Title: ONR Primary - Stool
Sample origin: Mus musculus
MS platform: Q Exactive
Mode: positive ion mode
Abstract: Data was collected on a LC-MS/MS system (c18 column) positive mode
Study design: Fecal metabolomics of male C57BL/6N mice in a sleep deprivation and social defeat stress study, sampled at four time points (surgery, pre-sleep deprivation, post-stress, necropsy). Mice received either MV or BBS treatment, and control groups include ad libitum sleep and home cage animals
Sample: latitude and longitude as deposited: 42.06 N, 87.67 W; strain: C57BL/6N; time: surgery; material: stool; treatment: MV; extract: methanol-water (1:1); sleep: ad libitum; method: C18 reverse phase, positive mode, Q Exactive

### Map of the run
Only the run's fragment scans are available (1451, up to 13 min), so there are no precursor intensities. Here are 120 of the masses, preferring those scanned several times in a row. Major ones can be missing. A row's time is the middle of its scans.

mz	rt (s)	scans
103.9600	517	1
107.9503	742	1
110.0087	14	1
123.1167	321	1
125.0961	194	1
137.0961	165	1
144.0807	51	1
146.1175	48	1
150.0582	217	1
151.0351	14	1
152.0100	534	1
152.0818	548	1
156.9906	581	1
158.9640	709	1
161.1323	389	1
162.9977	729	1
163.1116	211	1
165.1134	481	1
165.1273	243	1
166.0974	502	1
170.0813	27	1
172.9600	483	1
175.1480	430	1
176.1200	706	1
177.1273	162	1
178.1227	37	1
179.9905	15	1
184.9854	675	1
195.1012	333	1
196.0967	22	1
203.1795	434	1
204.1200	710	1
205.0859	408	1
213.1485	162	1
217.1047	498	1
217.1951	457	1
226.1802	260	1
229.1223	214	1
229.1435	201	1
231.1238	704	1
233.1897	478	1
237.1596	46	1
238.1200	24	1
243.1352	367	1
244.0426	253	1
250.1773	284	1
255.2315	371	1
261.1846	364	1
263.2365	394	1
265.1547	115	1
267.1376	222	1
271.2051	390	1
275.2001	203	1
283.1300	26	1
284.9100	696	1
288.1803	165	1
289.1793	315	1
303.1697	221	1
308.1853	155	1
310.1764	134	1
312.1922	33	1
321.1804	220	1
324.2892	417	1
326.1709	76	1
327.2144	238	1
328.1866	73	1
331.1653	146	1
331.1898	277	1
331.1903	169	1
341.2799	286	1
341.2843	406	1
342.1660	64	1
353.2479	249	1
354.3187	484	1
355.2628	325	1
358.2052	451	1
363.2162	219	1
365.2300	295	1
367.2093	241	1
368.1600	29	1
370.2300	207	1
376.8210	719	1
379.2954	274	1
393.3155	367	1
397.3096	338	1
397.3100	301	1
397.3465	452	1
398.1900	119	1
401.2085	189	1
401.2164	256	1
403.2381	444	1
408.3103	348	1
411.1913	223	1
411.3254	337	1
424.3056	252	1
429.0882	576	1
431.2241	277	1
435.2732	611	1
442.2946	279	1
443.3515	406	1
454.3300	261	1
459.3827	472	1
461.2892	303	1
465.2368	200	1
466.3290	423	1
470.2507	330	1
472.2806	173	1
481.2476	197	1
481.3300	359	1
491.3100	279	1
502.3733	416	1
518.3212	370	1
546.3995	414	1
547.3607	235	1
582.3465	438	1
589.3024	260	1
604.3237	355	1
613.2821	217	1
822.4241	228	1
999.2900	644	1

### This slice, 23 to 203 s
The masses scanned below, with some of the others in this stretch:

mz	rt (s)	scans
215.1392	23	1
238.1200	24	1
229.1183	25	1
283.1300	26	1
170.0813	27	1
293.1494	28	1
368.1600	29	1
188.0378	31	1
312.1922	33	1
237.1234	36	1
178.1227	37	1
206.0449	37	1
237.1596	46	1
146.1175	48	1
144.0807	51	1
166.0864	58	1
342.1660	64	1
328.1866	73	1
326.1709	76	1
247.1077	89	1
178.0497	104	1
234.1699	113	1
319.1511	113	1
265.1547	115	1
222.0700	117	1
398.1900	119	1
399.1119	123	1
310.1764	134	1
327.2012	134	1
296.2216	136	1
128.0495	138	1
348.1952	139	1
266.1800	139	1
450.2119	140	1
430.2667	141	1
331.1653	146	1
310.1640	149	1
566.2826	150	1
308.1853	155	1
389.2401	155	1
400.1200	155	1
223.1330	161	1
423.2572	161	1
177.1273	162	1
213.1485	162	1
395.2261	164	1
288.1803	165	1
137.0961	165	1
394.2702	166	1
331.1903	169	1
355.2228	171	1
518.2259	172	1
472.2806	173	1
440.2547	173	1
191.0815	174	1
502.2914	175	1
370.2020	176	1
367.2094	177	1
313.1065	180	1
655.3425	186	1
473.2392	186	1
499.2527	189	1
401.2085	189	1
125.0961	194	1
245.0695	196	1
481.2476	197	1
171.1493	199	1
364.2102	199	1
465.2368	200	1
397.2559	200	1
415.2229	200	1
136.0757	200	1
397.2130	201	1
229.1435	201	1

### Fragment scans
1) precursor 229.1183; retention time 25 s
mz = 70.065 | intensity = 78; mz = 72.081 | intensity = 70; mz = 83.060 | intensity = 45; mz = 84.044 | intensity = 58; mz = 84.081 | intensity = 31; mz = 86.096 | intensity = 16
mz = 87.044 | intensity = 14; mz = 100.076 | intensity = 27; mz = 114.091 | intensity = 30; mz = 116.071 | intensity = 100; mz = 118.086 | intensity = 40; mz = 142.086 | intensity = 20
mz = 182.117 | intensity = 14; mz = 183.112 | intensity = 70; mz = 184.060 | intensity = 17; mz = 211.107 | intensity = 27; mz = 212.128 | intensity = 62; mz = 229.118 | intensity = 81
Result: Tentatively Pyroglutamylvaline, CC(C)C(NC(=O)C1CCC(=O)N1)C(=O)O or a related isomer (C10H16N2O4, [M+H]+). Likely class: Carboxylic acids and derivatives.
Annotated peaks:
  70.065: C4H8N+
  72.081: C4H10N+
  83.060: C4H7N2+
  84.044: C4H6NO+
  84.081: C5H10N+
  86.096: C5H12N+
  87.044: C4H7O2+
  100.076: C5H10NO+
  114.091: C6H12NO+
  116.071: C5H10NO2+
  118.086: C5H12NO2+
  142.086: C7H12NO2+ (C3H5NO2 lost)
  183.112: C9H15N2O2+ (CH2O2 lost)
  184.060: C8H10NO4+ (C2H7N lost)
  211.107: C10H15N2O3+ (H2O lost)
  229.118: C10H17N2O4+ (precursor)

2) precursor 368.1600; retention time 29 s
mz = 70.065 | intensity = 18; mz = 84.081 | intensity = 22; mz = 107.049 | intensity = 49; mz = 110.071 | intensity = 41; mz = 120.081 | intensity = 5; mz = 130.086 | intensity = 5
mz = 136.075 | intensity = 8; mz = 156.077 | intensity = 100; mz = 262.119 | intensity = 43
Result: Formula only (level 4): C20H21N3O4, [M+H]+.
Annotated peaks:
  70.065: C4H8N+
  84.081: C5H10N+
  107.049: C7H7O+
  110.071: C5H8N3+
  120.081: C8H10N+
  130.086: C6H12NO2+
  136.075: C8H10NO+
  156.077: C6H10N3O2+
  262.119: C13H16N3O3+

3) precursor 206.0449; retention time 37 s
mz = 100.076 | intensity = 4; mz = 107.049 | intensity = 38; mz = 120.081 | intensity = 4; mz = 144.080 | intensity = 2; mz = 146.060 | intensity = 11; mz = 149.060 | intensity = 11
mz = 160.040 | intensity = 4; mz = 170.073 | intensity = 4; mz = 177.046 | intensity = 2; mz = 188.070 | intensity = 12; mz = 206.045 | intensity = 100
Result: Ion C10H8NO4+, likely [M+H]+ of C10H7NO4; structure open.
Candidates for C10H7NO4 [M+H]+, with the chance of each:
  0.06 xanthurenic acid, O=C(O)c1cc(O)c2cccc(O)c2n1
  0.04 6-hydroxykynurenic acid, O=C(O)c1cc(=O)c2cc(O)ccc2[nH]1
  0.90 something else
Annotated peaks:
  107.049: C7H7O+ (C3HNO3 lost)
  160.040: C9H6NO2+ (CH2O2 lost)
  206.045: C10H8NO4+ (precursor)

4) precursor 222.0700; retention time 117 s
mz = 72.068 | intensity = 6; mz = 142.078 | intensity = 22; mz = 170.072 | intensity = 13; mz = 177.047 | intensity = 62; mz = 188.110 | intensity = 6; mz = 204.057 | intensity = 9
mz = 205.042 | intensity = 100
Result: Composition C12H13ClNO+; not identified further.
Annotated peaks:
  142.078: C11H10+•
  177.047: C11H10Cl+ (CH3NO lost)
  204.057: C12H11ClN+ (H2O lost)
  205.042: C12H10ClO+ (NH3 lost)

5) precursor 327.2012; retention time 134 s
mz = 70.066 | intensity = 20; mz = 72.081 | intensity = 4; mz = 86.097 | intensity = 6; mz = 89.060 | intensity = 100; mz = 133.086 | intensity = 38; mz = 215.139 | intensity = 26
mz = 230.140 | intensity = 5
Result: By mass alone: 133.086 C6H13O3+, 89.060 C4H9O2+, 86.097 C5H12N+, 70.066 C4H8N+. Commonly read as 133.086 (polyethylene glycol unit), 89.060 (polyethylene glycol unit), 70.066 (proline immonium), though other structures fit. Formula: undetermined. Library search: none.

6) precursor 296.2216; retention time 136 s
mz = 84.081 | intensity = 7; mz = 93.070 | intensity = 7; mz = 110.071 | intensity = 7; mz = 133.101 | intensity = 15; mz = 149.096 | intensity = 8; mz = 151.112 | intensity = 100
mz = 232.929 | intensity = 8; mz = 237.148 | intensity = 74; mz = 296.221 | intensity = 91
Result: Composition C17H30NO3+; not identified further. Likely class: Organonitrogen compounds.
Annotated peaks:
  84.081: C5H10N+
  93.070: C7H9+
  133.101: C10H13+
  149.096: C10H13O+
  151.112: C10H15O+
  237.148: C14H21O3+ (C3H9N lost)
  296.221: C17H30NO3+ (precursor)

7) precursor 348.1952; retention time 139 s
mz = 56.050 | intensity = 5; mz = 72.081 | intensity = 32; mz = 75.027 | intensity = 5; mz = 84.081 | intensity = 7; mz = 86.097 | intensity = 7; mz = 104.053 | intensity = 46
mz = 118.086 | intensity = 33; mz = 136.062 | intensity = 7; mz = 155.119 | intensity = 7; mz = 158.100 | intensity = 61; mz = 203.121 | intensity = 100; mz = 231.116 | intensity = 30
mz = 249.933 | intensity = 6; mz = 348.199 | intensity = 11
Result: Tentatively Met-Val-Val, CSCCC(N)C(=O)NC(C(=O)NC(C(=O)O)C(C)C)C(C)C or a related isomer (C15H29N3O4S, [M+H]+). Likely class: Carboxylic acids and derivatives.
Annotated peaks:
  56.050: C3H6N+
  72.081: C4H10N+
  75.027: C3H7S+
  84.081: C5H10N+
  86.097: C5H12N+
  104.053: C4H10NS+
  118.086: C5H12NO2+
  155.119: C8H15N2O+
  158.100: C8H16NS+
  203.121: C9H19N2OS+
  231.116: C10H19N2O2S+
  348.199: C15H30N3O4S+ (precursor)

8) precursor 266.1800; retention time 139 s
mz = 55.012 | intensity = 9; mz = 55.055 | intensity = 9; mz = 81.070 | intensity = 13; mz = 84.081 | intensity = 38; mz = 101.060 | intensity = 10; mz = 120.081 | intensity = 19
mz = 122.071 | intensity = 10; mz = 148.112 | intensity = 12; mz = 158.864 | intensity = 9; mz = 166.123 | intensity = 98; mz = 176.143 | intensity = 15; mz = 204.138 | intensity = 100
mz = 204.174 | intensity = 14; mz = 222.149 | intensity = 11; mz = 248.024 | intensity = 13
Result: By mass alone: 55.055 C4H7+. Formula: undetermined. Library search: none.

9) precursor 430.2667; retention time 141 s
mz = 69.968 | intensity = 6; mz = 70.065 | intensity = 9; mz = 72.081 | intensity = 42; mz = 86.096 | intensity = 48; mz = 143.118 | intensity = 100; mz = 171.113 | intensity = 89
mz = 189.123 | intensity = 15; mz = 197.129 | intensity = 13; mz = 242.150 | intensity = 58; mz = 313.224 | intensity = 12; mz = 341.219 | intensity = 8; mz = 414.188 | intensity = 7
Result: Ion C19H36N5O6+, likely [M+H]+ of C19H35N5O6; structure open. Likely class: Carboxylic acids and derivatives.
Annotated peaks:
  70.065: C4H8N+
  72.081: C4H10N+
  86.096: C5H12N+
  143.118: C7H15N2O+
  171.113: C8H15N2O2+
  189.123: C8H17N2O3+
  197.129: C10H17N2O2+
  242.150: C11H20N3O3+
  313.224: C15H29N4O3+
  341.219: C16H29N4O4+ (C3H7NO2 lost)

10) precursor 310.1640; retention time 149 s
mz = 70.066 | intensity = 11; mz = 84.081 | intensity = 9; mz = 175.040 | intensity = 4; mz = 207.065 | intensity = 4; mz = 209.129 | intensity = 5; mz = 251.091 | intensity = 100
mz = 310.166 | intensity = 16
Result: [M]+ of C16H24NO5; probably Sinapine, COc1cc(C=CC(=O)OCC[N+](C)(C)C)cc(OC)c1O or a near isomer. A better scan would help confirm this.
Candidates for C16H24NO5 [M]+, with the chance of each:
  0.28 Sinapine, COc1cc(C=CC(=O)OCC[N+](C)(C)C)cc(OC)c1O
  0.03 COc1cc(C=CC(=O)OCC(O)C[N+](C)(C)C)ccc1O (in silico)
  0.69 something else
Annotated peaks:
  70.066: C4H8N+
  84.081: C5H10N+
  207.065: C11H11O4+
  251.091: C13H15O5+ (C3H9N lost)
  310.166: C16H24NO5+ (precursor)

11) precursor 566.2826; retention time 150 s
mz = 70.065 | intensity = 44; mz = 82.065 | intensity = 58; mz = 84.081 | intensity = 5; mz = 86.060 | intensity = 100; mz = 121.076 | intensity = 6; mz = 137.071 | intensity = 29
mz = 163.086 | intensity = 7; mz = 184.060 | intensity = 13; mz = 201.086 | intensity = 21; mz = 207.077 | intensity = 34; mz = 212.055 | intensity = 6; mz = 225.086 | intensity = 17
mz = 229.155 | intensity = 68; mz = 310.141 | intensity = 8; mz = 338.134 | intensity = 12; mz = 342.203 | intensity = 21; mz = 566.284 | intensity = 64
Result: By mass alone: 137.071 C7H9N2O+, 121.076 C7H9N2+, 86.060 C4H8NO+, 84.081 C5H10N+, 82.065 C5H8N+, 70.065 C4H8N+. Commonly read as 70.065 (proline immonium), though other structures fit. Formula: undetermined. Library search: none.

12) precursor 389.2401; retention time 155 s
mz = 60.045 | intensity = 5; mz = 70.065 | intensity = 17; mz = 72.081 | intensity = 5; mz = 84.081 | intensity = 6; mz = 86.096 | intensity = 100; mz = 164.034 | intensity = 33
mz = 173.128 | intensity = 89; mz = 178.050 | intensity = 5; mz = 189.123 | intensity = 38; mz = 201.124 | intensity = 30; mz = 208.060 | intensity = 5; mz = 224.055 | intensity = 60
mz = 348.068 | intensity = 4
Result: Ion C17H33N4O6+, likely [M+H]+ of C17H32N4O6; structure open. Likely class: Polypeptides.
Candidates for C17H32N4O6 [M+H]+, with the chance of each:
  0.12 CC(C)CC(NC(=O)C(N)CO)C(=O)NC(CC(C)C)C(=O)NCC(=O)O (in silico)
  0.03 CCC(C)C(NC(=O)C(N)CO)C(=O)NC(CC(C)C)C(=O)NCC(=O)O (in silico)
  0.85 something else
Annotated peaks:
  60.045: C2H6NO+
  70.065: C4H8N+
  72.081: C4H10N+
  84.081: C5H10N+
  86.096: C5H12N+
  164.034: C8H6NO3+
  173.128: C8H17N2O2+
  178.050: C9H8NO3+
  189.123: C8H17N2O3+
  201.124: C9H17N2O3+
  208.060: C10H10NO4+

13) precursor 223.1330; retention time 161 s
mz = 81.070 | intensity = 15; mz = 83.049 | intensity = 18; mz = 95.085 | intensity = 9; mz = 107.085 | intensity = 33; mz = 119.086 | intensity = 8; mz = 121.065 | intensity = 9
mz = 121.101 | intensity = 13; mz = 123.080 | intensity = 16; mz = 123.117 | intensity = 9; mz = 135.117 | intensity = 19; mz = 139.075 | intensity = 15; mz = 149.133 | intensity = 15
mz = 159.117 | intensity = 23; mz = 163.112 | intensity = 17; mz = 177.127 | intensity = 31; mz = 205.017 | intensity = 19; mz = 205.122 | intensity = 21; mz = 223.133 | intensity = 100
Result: Composition C13H19O3+; not identified further.
Annotated peaks:
  81.070: C6H9+
  83.049: C5H7O+
  95.085: C7H11+
  107.085: C8H11+
  119.086: C9H11+
  121.065: C8H9O+
  121.101: C9H13+
  123.080: C8H11O+
  123.117: C9H15+
  135.117: C10H15+ (C3H4O3 lost)
  139.075: C8H11O2+ (C5H8O lost)
  149.133: C11H17+ (C2H2O3 lost)
  159.117: C12H15+ (CH2O2 + H2O lost)
  163.112: C11H15O+ (C2H4O2 lost)
  177.127: C12H17O+ (CH2O2 lost)
  205.122: C13H17O2+ (H2O lost)
  223.133: C13H19O3+ (precursor)

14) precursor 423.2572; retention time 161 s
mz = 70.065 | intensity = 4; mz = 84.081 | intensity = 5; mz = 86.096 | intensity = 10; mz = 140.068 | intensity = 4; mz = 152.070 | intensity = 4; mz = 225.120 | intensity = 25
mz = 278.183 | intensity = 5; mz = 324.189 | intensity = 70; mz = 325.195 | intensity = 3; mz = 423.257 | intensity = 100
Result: Ion C19H36N4NaO5+, likely [M+Na]+ of C19H36N4O5; structure open.
Annotated peaks:
  70.065: C4H8N+
  84.081: C5H10N+
  86.096: C5H12N+
  140.068: C5H11NNaO2+
  152.070: C8H10NO2+
  225.120: C9H18N2NaO3+
  278.183: C13H25N3NaO2+
  324.189: C14H27N3NaO4+ (C5H9NO lost)
  423.257: C19H36N4NaO5+ (precursor)

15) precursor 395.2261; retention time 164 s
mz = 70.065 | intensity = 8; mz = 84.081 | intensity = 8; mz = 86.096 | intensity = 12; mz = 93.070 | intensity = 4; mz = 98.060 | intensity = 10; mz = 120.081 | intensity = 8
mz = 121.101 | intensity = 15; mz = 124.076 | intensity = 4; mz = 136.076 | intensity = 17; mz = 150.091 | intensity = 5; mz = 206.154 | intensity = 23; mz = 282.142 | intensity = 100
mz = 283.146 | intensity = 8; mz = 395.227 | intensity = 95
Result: Ion C17H32N4NaO5+, likely [M+Na]+ of C17H32N4O5; structure open.
Annotated peaks:
  70.065: C4H8N+
  84.081: C5H10N+
  86.096: C5H12N+
  93.070: C7H9+
  98.060: C5H8NO+
  120.081: C8H10N+
  121.101: C9H13+
  124.076: C7H10NO+
  136.076: C8H10NO+
  150.091: C9H12NO+
  206.154: C13H20NO+
  282.142: C11H21N3NaO4+
  395.227: C17H32N4NaO5+ (precursor)

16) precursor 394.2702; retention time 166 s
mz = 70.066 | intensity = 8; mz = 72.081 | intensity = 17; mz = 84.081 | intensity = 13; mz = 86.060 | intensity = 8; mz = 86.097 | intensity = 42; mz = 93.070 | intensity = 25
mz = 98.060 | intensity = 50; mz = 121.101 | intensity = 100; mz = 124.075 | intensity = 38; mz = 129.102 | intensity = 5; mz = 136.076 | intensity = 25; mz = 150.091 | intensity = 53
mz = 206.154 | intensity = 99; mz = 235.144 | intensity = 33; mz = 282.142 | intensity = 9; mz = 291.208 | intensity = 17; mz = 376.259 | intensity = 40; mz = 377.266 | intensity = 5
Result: Tentative composition C21H36N3O4+.
Annotated peaks:
  70.066: C4H8N+
  72.081: C4H10N+
  84.081: C5H10N+
  86.060: C4H8NO+
  86.097: C5H12N+
  93.070: C7H9+
  98.060: C5H8NO+
  121.101: C9H13+
  124.075: C7H10NO+
  129.102: C6H13N2O+
  136.076: C8H10NO+
  150.091: C9H12NO+
  206.154: C13H20NO+
  235.144: C13H19N2O2+
  376.259: C21H34N3O3+ (H2O lost)

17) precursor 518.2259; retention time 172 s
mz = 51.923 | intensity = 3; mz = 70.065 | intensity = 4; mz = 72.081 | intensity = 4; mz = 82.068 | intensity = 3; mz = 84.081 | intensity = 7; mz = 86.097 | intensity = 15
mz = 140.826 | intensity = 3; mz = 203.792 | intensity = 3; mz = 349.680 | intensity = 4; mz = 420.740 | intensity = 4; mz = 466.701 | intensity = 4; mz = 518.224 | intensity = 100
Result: Ion C27H33N3NaO6+, likely [M+Na]+ of C27H33N3O6; structure open. This ion alone may not settle the call.
Annotated peaks:
  70.065: C4H8N+
  72.081: C4H10N+
  84.081: C5H10N+
  86.097: C5H12N+
  518.224: C27H33N3NaO6+ (precursor)

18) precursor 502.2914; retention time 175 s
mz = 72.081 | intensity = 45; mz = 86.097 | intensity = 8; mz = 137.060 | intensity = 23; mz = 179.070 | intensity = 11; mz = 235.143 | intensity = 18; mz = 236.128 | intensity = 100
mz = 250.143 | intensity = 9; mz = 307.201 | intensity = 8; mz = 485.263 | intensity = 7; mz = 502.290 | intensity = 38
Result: Ion C27H40N3O6+, likely [M+H]+ of C27H39N3O6; structure open.
Candidates for C27H39N3O6 [M+H]+, with the chance of each:
  0.16 COc1cc(CCC(=O)NCCCCNCCCNC(=O)CCc2ccc(O)c(OC)c2)ccc1O (in silico)
  0.03 COc1ccc(CCC(=O)NCCCCNCCCNC(=O)CCc2ccc(OC)c(O)c2)cc1O (in silico)
  0.81 something else
Annotated peaks:
  72.081: C4H10N+
  86.097: C5H12N+
  137.060: C8H9O2+
  179.070: C10H11O3+
  235.143: C13H19N2O2+
  236.128: C13H18NO3+
  250.143: C14H20NO3+
  307.201: C17H27N2O3+
  485.263: C27H37N2O6+ (NH3 lost)
  502.290: C27H40N3O6+ (precursor)

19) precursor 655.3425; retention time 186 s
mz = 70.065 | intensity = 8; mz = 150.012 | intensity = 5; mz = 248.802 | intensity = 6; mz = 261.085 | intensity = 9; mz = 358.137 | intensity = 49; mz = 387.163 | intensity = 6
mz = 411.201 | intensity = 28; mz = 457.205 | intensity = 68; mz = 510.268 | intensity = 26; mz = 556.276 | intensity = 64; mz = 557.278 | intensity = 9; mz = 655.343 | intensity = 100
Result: Ion C31H48N6NaO8+, likely [M+Na]+ of C31H48N6O8; structure open. Likely class: Polypeptides.
Annotated peaks:
  70.065: C4H8N+
  261.085: C11H14N2NaO4+
  358.137: C16H21N3NaO5+
  510.268: C25H37N5NaO5+
  655.343: C31H48N6NaO8+ (precursor)

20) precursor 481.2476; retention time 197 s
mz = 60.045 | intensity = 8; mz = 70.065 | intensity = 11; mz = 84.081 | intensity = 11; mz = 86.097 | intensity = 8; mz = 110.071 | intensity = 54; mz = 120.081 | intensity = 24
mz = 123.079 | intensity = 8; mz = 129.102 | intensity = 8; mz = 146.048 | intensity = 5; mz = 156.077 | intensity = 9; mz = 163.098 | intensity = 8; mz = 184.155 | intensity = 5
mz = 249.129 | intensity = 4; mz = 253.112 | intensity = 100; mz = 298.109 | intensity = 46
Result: By mass alone: 156.077 C6H10N3O2+, 129.102 C6H13N2O+, 120.081 C8H10N+, 110.071 C5H8N3+, 86.097 C5H12N+, 84.081 C5H10N+, 70.065 C4H8N+, 60.045 C2H6NO+. Commonly read as 120.081 (phenylalanine immonium), 110.071 (histidine immonium), though other structures fit. Ranked ion formulas (unconfirmed): C23H37N4O5S+, score 0.11. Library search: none.

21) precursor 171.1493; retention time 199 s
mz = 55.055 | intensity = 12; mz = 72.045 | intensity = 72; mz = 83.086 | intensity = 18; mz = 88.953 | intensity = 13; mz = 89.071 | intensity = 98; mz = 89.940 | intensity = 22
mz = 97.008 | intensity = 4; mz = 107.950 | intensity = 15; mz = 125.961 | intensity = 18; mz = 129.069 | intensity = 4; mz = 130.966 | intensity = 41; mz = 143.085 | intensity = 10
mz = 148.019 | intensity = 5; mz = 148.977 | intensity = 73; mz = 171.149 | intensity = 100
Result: [M+H]+ of C9H18N2O; best candidate, uncertain: 3-Cyclohexyl-1,1-dimethylurea, CN(C)C(=O)NC1CCCCC1.
Candidates for C9H18N2O [M+H]+, with the chance of each:
  0.60 3-Cyclohexyl-1,1-dimethylurea, CN(C)C(=O)NC1CCCCC1
  0.40 something else
Annotated peaks:
  55.055: C4H7+
  72.045: C3H6NO+ (C6H13N lost)
  83.086: C6H11+ (C3H8N2O lost)
  89.071: C3H9N2O+ (C6H10 lost)
  171.149: C9H19N2O+ (precursor)

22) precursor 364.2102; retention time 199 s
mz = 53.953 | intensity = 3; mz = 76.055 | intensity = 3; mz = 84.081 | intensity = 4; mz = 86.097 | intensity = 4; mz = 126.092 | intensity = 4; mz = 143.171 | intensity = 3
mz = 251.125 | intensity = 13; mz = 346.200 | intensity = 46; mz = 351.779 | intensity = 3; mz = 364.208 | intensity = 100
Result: Ion C18H31NNaO5+, likely [M+Na]+ of C18H31NO5; structure open.
Annotated peaks:
  84.081: C5H10N+
  86.097: C5H12N+
  126.092: C7H12NO+
  251.125: C12H20NaO4+
  346.200: C18H29NNaO4+ (H2O lost)
  364.208: C18H31NNaO5+ (precursor)

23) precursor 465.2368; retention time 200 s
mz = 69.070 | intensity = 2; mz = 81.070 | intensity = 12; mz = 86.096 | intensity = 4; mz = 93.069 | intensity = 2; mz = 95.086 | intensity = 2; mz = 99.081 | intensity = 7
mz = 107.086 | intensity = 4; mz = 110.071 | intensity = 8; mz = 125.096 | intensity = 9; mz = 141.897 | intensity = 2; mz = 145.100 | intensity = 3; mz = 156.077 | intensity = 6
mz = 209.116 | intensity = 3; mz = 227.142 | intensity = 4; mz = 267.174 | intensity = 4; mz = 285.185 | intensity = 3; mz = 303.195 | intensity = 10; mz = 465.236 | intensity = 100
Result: Tentative composition C25H34N2NaO5+. This ion alone may not settle the call.
Annotated peaks:
  69.070: C5H9+
  81.070: C6H9+
  86.096: C5H12N+
  93.069: C7H9+
  95.086: C7H11+
  99.081: C6H11O+
  107.086: C8H11+
  125.096: C8H13O+
  145.100: C11H13+
  227.142: C16H19O+
  267.174: C19H23O+
  285.185: C19H25O2+
  303.195: C19H27O3+
  465.236: C25H34N2NaO5+ (precursor)

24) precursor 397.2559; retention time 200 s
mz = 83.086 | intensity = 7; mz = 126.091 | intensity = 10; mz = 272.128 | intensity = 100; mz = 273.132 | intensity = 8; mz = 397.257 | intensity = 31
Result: Tentative composition C20H38NaO6+. A better scan would help confirm this. Some main peaks are unassigned, so the spectrum may be mixed.

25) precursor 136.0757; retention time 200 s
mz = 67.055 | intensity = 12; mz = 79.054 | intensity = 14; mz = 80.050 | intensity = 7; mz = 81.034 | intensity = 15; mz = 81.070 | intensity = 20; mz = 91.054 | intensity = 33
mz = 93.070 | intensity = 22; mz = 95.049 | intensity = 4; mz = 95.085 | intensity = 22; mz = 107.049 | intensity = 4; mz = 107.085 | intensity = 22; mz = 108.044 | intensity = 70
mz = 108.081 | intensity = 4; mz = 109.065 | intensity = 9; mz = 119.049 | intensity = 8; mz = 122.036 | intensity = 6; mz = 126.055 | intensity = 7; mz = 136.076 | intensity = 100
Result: Composition C8H10NO+; not identified further. A better scan would help confirm this.
Annotated peaks:
  67.055: C5H7+ (C3H3NO lost)
  79.054: C6H7+ (C2H3NO lost)
  80.050: C5H6N+ (C3H4O lost)
  81.034: C5H5O+ (C3H5N lost)
  81.070: C6H9+ (C2HNO lost)
  91.054: C7H7+ (CH3NO lost)
  93.070: C7H9+ (HNCO lost)
  95.049: C6H7O+ (C2H3N lost)
  107.049: C7H7O+ (CH3N lost)
  108.044: C6H6NO+ (C2H4 lost)
  108.081: C7H10N+ (CO lost)
  109.065: C7H9O+ (HCN lost)
  119.049: C8H7O+ (NH3 lost)
  136.076: C8H10NO+ (precursor)

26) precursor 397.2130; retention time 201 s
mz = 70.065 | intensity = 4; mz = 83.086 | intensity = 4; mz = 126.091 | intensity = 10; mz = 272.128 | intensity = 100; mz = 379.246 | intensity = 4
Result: Tentative composition C23H29N2O4+.
Annotated peaks:
  70.065: C4H8N+
  83.086: C6H11+
  126.091: C7H12NO+
  272.128: C16H18NO3+

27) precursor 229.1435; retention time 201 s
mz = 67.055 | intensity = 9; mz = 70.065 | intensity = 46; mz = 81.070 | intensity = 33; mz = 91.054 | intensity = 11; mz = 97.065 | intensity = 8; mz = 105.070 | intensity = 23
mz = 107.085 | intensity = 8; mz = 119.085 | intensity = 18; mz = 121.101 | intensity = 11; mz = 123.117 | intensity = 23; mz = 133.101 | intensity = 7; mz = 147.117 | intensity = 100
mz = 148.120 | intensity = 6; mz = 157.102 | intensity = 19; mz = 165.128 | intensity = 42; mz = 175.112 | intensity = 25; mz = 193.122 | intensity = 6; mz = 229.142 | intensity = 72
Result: Mass differences fit 3 H2O to 175.112, CH2O2 + H2O to 165.128. By mass alone: 165.128 C11H17O+, 123.117 C9H15+, 121.101 C9H13+, 107.085 C8H11+, 97.065 C6H9O+, 81.070 C6H9+, 70.065 C4H8N+, 67.055 C5H7+. Commonly read as 70.065 (proline immonium), though other structures fit. Formula: undetermined. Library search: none.

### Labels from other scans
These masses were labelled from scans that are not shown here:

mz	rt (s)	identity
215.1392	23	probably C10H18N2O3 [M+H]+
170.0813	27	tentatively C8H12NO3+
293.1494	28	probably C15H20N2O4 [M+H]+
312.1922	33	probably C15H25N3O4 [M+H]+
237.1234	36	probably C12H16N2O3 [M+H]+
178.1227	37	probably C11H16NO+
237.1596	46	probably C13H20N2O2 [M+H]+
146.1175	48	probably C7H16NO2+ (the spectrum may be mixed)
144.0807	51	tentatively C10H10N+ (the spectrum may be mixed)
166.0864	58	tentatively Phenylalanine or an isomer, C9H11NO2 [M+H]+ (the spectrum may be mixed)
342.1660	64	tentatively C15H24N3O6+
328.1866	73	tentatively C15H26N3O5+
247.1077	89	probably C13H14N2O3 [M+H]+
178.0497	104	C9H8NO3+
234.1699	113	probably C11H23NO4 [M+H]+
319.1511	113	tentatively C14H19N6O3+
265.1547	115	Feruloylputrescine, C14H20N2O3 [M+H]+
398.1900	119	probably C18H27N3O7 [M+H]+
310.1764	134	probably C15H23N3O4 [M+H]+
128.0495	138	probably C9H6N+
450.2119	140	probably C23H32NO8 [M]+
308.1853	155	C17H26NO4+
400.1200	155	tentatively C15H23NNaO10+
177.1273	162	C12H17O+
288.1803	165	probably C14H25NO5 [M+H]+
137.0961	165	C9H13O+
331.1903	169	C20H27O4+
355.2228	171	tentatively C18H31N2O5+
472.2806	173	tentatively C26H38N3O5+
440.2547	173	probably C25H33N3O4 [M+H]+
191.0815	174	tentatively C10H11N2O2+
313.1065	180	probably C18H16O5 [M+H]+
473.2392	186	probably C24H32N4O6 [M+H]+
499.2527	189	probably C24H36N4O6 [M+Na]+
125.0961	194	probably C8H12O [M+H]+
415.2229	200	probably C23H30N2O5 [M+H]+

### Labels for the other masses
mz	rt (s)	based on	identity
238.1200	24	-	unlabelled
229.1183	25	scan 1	tentatively Pyroglutamylvaline or an isomer, C10H16N2O4 [M+H]+
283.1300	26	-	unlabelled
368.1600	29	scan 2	probably C20H21N3O4 [M+H]+
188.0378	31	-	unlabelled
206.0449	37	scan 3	probably C10H7NO4 [M+H]+
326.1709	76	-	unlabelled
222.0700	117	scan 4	C12H13ClNO+
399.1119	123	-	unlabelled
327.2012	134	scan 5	unlabelled
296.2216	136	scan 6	C17H30NO3+
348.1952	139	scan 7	tentatively Met-Val-Val or an isomer, C15H29N3O4S [M+H]+
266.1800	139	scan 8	unlabelled
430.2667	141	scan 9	probably C19H35N5O6 [M+H]+
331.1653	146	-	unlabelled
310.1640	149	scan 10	likely Sinapine or an isomer, C16H24NO5 [M]+
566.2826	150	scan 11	unlabelled
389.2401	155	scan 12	probably C17H32N4O6 [M+H]+
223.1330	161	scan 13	C13H19O3+
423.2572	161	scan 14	probably C19H36N4O5 [M+Na]+
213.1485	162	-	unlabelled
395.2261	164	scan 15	probably C17H32N4O5 [M+Na]+
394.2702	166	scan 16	tentatively C21H36N3O4+
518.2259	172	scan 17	probably C27H33N3O6 [M+Na]+
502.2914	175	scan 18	probably C27H39N3O6 [M+H]+
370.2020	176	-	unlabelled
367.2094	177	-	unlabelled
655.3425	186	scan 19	probably C31H48N6O8 [M+Na]+
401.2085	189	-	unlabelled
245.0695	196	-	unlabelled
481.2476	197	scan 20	unlabelled
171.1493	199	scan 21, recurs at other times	tentatively 3-Cyclohexyl-1,1-dimethylurea, C9H18N2O [M+H]+ (perhaps background, or a peak's tail)
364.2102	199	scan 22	probably C18H31NO5 [M+Na]+
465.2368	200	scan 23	tentatively C25H34N2NaO5+
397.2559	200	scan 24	tentatively C20H38NaO6+ (the spectrum may be mixed)
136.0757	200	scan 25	probably C8H10NO+
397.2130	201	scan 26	tentatively C23H29N2O4+
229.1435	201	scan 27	unlabelled